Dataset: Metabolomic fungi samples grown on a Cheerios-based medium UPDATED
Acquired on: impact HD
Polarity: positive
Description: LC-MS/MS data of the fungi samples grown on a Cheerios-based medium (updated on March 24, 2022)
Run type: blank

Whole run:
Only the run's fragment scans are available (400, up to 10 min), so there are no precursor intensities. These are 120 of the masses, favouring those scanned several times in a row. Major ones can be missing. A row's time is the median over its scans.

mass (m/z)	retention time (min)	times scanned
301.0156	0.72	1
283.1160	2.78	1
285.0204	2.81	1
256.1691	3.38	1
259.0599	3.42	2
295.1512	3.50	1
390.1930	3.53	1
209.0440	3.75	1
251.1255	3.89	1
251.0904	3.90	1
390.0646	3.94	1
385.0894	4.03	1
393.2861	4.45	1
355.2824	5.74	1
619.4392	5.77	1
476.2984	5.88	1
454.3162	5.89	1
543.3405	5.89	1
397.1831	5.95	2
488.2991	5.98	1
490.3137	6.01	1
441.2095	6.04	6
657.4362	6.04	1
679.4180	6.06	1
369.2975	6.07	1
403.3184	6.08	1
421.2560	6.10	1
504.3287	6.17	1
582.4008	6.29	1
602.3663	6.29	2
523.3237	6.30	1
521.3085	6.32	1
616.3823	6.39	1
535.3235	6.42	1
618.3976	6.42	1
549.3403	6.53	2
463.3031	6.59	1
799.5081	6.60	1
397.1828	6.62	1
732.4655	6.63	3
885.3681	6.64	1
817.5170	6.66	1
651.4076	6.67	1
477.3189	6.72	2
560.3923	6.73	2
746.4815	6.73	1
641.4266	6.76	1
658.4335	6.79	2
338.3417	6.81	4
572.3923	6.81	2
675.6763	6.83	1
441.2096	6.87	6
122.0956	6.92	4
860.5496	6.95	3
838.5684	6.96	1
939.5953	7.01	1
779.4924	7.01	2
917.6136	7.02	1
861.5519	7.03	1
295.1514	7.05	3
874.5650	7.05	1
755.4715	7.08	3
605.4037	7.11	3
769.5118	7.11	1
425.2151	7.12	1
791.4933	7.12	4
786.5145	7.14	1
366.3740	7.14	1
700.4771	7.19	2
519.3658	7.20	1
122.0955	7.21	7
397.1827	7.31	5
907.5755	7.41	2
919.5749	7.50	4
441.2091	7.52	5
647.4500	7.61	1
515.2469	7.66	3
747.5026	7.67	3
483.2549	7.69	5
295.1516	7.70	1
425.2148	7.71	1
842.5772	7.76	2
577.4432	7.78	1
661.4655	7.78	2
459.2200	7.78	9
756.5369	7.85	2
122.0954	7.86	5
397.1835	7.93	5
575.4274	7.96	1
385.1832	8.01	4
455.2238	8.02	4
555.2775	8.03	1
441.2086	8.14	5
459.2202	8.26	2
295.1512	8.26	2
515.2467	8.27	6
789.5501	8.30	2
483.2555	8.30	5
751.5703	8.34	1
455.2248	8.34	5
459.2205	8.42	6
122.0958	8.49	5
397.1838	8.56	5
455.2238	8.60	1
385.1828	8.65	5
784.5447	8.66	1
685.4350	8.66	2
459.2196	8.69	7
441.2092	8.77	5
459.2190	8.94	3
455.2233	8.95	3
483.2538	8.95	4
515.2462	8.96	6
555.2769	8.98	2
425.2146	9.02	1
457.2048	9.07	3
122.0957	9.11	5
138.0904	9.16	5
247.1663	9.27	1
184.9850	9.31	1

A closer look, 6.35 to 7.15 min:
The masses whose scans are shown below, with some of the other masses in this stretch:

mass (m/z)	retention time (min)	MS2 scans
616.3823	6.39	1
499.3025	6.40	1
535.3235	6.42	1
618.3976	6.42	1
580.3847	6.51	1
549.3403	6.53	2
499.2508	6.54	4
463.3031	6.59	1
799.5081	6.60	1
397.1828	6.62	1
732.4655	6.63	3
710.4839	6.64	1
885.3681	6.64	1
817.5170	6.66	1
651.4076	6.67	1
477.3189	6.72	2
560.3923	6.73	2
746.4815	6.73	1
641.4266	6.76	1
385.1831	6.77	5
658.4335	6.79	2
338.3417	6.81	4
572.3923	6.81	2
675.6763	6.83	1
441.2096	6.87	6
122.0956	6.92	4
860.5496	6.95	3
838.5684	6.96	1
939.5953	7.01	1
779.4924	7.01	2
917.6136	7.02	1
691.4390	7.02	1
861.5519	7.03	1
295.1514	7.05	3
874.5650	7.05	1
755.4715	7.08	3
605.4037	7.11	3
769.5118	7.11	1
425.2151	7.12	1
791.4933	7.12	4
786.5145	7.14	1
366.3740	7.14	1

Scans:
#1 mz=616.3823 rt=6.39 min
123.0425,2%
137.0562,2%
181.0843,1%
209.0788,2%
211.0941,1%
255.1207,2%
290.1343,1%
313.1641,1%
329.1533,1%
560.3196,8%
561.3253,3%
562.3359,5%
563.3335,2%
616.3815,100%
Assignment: Losses from the precursor: C4H8 to 560.3196.

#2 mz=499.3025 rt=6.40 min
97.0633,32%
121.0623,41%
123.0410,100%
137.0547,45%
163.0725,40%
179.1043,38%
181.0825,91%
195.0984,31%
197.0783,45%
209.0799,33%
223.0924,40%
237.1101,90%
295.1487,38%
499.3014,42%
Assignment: Tentative composition C28H44NaO6+. This scan alone may not settle the call. Confidence 0.69.
Assigned peaks: 97.0633 = C4H10NaO+ | 121.0623 = C6H10NaO+ | 163.0725 = C8H12NaO2+ | 179.1043 = C9H16NaO2+ | 295.1487 = C14H24NaO5+ | 499.3014 = precursor

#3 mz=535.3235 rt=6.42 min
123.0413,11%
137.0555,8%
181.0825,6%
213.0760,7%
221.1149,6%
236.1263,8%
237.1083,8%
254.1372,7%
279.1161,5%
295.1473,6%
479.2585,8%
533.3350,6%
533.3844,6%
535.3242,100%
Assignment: Ion C28H48NaO8+, likely [M+Na]+ of C28H48O8; structure open. Another ion of the same compound would help confirm this. Confidence 0.71.
Assigned peaks: 213.0760 = C10H13O5+ | 221.1149 = C11H18NaO3+ | 479.2585 = C24H40NaO8+ | 535.3242 = precursor

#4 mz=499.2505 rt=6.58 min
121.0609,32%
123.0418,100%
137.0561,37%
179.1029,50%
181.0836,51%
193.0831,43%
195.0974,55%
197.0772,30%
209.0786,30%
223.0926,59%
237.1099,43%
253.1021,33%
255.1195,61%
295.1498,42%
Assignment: Tentative formulas, best first: C23H40NaO10+, score 0.13.

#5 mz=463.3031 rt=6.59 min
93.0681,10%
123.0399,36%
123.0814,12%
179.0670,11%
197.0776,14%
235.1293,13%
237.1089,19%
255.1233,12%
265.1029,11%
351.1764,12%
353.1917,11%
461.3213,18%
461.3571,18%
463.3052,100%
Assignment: Fragments with one fitting formula: 123.0814 C8H11O+.

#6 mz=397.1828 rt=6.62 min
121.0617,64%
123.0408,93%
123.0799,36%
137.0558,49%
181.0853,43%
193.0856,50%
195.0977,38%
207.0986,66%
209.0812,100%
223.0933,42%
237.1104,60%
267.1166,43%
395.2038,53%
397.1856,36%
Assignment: Ion C18H30NaO8+, likely [M+Na]+ of C18H30O8; structure open. This scan alone may not settle the call. Confidence 0.72.
Assigned peaks: 121.0617 = C6H10NaO+ | 123.0799 = C8H11O+ | 207.0986 = C10H16NaO3+ | 397.1856 = precursor

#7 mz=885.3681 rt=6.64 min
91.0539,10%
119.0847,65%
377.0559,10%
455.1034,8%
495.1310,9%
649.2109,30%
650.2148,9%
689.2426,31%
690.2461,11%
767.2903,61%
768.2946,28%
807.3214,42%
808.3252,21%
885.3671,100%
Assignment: Tentatively CC(C)(c1ccccc1)c1ccc(OP2(=O)OCC3(CO2)COP(=O)(Oc2ccc(C(C)(C)c4ccccc4)cc2C(C)(C)c2ccccc2)OC3)c(C(C)(C)c2ccccc2)c1 (C53H58O8P2, [M+H]+). Confidence 0.55.
Assigned peaks: 91.0539 = C7H7+ | 119.0847 = C9H11+ | 807.3214 = C47H53O8P2+ | 885.3671 = precursor
Ranked candidates for C53H58O8P2 [M+H]+: CC(C)(c1ccccc1)c1ccc(OP2(=O)OCC3(CO2)COP(=O)(Oc2ccc(C(C)(C)c4ccccc4)cc2C(C)(C)c2ccccc2)OC3)c(C(C)(C)c2ccccc2)c1 (55%) | something else (45%)

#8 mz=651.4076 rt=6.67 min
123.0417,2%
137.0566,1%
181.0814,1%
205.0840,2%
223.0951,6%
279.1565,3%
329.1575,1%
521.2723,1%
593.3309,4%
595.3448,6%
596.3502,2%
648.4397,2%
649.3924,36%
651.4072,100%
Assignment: Tentative formulas, best first: C34H60NaO10+, score 0.12. Losses from the precursor: C4H8 to 595.3448.

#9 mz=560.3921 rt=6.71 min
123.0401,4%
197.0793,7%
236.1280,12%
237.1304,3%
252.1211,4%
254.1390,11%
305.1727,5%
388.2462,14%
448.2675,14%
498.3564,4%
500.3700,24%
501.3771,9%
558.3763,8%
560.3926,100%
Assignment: Tentative composition C31H55NNaO6+. This scan alone may not settle the call. Confidence 0.72.
Assigned peaks: 236.1280 = C13H18NO3+ | 254.1390 = C13H20NO4+ | 388.2462 = C21H35NNaO4+ | 448.2675 = C23H39NNaO6+ | 500.3700 = C29H51NNaO4+ | 560.3926 = precursor

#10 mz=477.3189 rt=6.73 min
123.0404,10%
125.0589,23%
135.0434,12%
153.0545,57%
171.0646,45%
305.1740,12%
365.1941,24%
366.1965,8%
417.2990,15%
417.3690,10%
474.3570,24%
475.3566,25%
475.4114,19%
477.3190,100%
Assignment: Ion C26H46NaO6+, likely [M+Na]+ of C26H46O6; structure open. This scan alone may not settle the call. Confidence 0.84.
Assigned peaks: 125.0589 = C7H9O2+ | 135.0434 = C8H7O2+ | 153.0545 = C8H9O3+ | 171.0646 = C8H11O4+ | 305.1740 = C16H26NaO4+ | 365.1941 = C18H30NaO6+ | 477.3190 = precursor

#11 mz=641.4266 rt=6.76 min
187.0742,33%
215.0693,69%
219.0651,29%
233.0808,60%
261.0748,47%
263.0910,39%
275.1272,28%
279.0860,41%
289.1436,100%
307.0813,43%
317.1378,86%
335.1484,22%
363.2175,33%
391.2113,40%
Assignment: Tentative composition C35H61O10+. Another ion of the same compound would help confirm this. Confidence 0.59.
Assigned peaks: 187.0742 = C12H11O2+ | 215.0693 = C13H11O3+ | 219.0651 = C12H11O4+ | 233.0808 = C13H13O4+ | 261.0748 = C14H13O5+ | 263.0910 = C14H15O5+ | 275.1272 = C16H19O4+ | 279.0860 = C14H15O6+ | 289.1436 = C17H21O4+ | 307.0813 = C15H15O7+ | 317.1378 = C18H21O5+ | 335.1484 = C18H23O6+ | 363.2175 = C21H31O5+

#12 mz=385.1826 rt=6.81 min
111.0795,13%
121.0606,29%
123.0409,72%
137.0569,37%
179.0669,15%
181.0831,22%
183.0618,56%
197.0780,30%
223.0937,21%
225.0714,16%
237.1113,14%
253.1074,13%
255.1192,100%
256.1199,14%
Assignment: Tentative composition C17H30NaO8+. Confidence 0.60.
Assigned peaks: 111.0795 = C7H11O+ | 183.0618 = C7H12NaO4+ | 225.0714 = C9H14NaO5+

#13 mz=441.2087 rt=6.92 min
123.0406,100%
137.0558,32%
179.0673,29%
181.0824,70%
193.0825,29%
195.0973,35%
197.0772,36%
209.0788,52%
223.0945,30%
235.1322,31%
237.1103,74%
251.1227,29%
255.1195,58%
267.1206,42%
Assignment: Ion C20H34NaO9+, likely [M+Na]+ of C20H34O9; structure open. This scan alone may not settle the call. Confidence 0.80.
Assigned peaks: 235.1322 = C14H19O3+

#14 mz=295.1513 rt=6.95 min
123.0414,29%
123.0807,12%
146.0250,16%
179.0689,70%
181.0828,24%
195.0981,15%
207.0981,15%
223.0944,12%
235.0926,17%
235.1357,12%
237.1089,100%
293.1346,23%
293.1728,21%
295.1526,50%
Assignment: Tentative composition C14H24NaO5+. Confidence 0.80.
Assigned peaks: 123.0807 = C8H11O+ | 207.0981 = C10H16NaO3+ | 235.0926 = C11H16NaO4+ | 295.1526 = precursor
Ranked candidates for C14H24O5 [M+Na]+: 1,2-bis[(4S)-2,2-dimethyl-1,3-dioxolan-4-yl]but-3-en-2-ol, C=CC(O)(CC1COC(C)(C)O1)C1COC(C)(C)O1 (15%) | something else (85%)

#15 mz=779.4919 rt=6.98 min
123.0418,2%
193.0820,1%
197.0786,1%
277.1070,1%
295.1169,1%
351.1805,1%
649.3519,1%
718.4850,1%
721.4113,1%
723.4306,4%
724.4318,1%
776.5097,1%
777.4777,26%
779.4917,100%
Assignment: Tentative composition C43H71O12+. This scan alone may not settle the call.

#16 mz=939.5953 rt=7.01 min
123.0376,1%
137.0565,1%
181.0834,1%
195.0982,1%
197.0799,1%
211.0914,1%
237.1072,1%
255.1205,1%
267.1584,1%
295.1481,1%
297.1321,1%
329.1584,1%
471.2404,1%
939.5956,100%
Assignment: Tentative composition C56H84NaO10+. Another ion of the same compound would help confirm this. Confidence 0.80.
Assigned peaks: 267.1584 = C15H23O4+ | 295.1481 = C23H19+ | 939.5956 = precursor

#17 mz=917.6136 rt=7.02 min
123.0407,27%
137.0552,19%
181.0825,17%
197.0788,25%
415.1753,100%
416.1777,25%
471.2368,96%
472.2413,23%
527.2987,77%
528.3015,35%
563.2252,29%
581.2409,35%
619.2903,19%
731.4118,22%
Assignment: Tentatively CC(C)(C)c1cc(CCC(=O)OCC(CO)(COC(=O)CCc2cc(C(C)(C)C)c(O)c(C(C)(C)C)c2)COC(=O)CCc2cc(C(C)(C)C)c(O)c(C(C)(C)C)c2)cc(C(C)(C)C)c1O (C56H84O10, [M+H]+). This scan alone may not settle the call. Confidence 0.68.
Assigned peaks: 415.1753 = C23H27O7+ | 471.2368 = C27H35O7+ | 527.2987 = C31H43O7+ | 563.2252 = C32H35O9+ | 581.2409 = C32H37O10+ | 619.2903 = C36H43O9+ | 731.4118 = C44H59O9+
Ranked candidates for C56H84O10 [M+H]+: CC(C)(C)c1cc(CCC(=O)OCC(CO)(COC(=O)CCc2cc(C(C)(C)C)c(O)c(C(C)(C)C)c2)COC(=O)CCc2cc(C(C)(C)C)c(O)c(C(C)(C)C)c2)cc(C(C)(C)C)c1O (68%) | something else (32%)

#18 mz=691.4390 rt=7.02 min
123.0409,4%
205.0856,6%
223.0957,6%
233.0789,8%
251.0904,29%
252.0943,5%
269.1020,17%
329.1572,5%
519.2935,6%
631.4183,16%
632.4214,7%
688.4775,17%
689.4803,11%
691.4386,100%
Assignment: Ion C37H64NaO10+, likely [M+Na]+ of C37H64O10; structure open. Confidence 0.76.
Assigned peaks: 205.0856 = C12H13O3+ | 269.1020 = C13H17O6+ | 519.2935 = C27H44NaO8+ | 691.4386 = precursor

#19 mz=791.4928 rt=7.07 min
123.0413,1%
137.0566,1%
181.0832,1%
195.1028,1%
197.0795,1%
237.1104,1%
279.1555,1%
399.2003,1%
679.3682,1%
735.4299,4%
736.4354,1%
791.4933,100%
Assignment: Tentative composition C42H72NaO12+. This scan alone may not settle the call. Confidence 0.69.
Assigned peaks: 279.1555 = C14H24NaO4+ | 679.3682 = C34H56NaO12+ | 735.4299 = C38H64NaO12+ | 791.4933 = precursor

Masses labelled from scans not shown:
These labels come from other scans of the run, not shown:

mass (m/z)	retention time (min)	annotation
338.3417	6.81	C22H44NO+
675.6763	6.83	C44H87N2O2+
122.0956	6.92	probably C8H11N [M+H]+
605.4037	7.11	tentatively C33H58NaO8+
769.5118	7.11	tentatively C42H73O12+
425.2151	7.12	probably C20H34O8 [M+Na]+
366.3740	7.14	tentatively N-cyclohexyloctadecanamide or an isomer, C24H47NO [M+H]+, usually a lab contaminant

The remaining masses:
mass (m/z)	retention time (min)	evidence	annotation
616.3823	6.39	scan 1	no label
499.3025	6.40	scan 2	tentatively C28H44NaO6+
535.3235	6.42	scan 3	probably C28H48O8 [M+Na]+
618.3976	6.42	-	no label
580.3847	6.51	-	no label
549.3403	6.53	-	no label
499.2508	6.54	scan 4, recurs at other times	no label (perhaps background, or a peak's tail)
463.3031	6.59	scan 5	no label
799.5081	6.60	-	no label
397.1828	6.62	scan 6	probably C18H30O8 [M+Na]+
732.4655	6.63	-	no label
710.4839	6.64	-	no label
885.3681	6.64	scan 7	tentatively CC(C)(c1ccccc1)c1ccc(OP2(=O)OCC3(CO2)COP(=O)(Oc2ccc(C(C)(C)c4ccccc4)cc2C(C)(C)c2ccccc2)OC3)c(C(C)(C)c2ccccc2)c1, C53H58O8P2 [M+H]+, usually a lab contaminant
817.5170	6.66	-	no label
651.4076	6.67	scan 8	no label
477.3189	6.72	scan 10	probably C26H46O6 [M+Na]+
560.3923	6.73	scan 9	tentatively C31H55NNaO6+
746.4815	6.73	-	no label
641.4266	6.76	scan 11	tentatively C35H61O10+
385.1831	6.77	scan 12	tentatively C17H30NaO8+
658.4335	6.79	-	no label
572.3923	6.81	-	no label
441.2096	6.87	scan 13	probably C20H34O9 [M+Na]+
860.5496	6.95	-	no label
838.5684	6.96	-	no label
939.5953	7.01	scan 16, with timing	probably [M+Na]+ of the molecule that gives 917.6136 (C56H84O10), usually a lab contaminant
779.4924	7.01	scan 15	tentatively C43H71O12+
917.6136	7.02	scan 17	tentatively CC(C)(C)c1cc(CCC(=O)OCC(CO)(COC(=O)CCc2cc(C(C)(C)C)c(O)c(C(C)(C)C)c2)COC(=O)CCc2cc(C(C)(C)C)c(O)c(C(C)(C)C)c2)cc(C(C)(C)C)c1O, C56H84O10 [M+H]+, usually a lab contaminant
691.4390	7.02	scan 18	probably C37H64O10 [M+Na]+
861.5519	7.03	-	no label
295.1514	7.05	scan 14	tentatively C14H24NaO5+
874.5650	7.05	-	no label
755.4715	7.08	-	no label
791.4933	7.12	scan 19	tentatively C42H72NaO12+
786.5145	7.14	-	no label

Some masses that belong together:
- At 7.02 min, 2 masses probably come from one molecule, tentatively CC(C)(C)c1cc(CCC(=O)OCC(CO)(COC(=O)CCc2cc(C(C)(C)C)c(O)c(C(C)(C)C)c2)COC(=O)CCc2cc(C(C)(C)C)c(O)c(C(C)(C)C)c2)cc(C(C)(C)C)c1O (C56H84O10), usually a lab contaminant: 917.6136 [M+H]+ and 939.5953 [M+Na]+.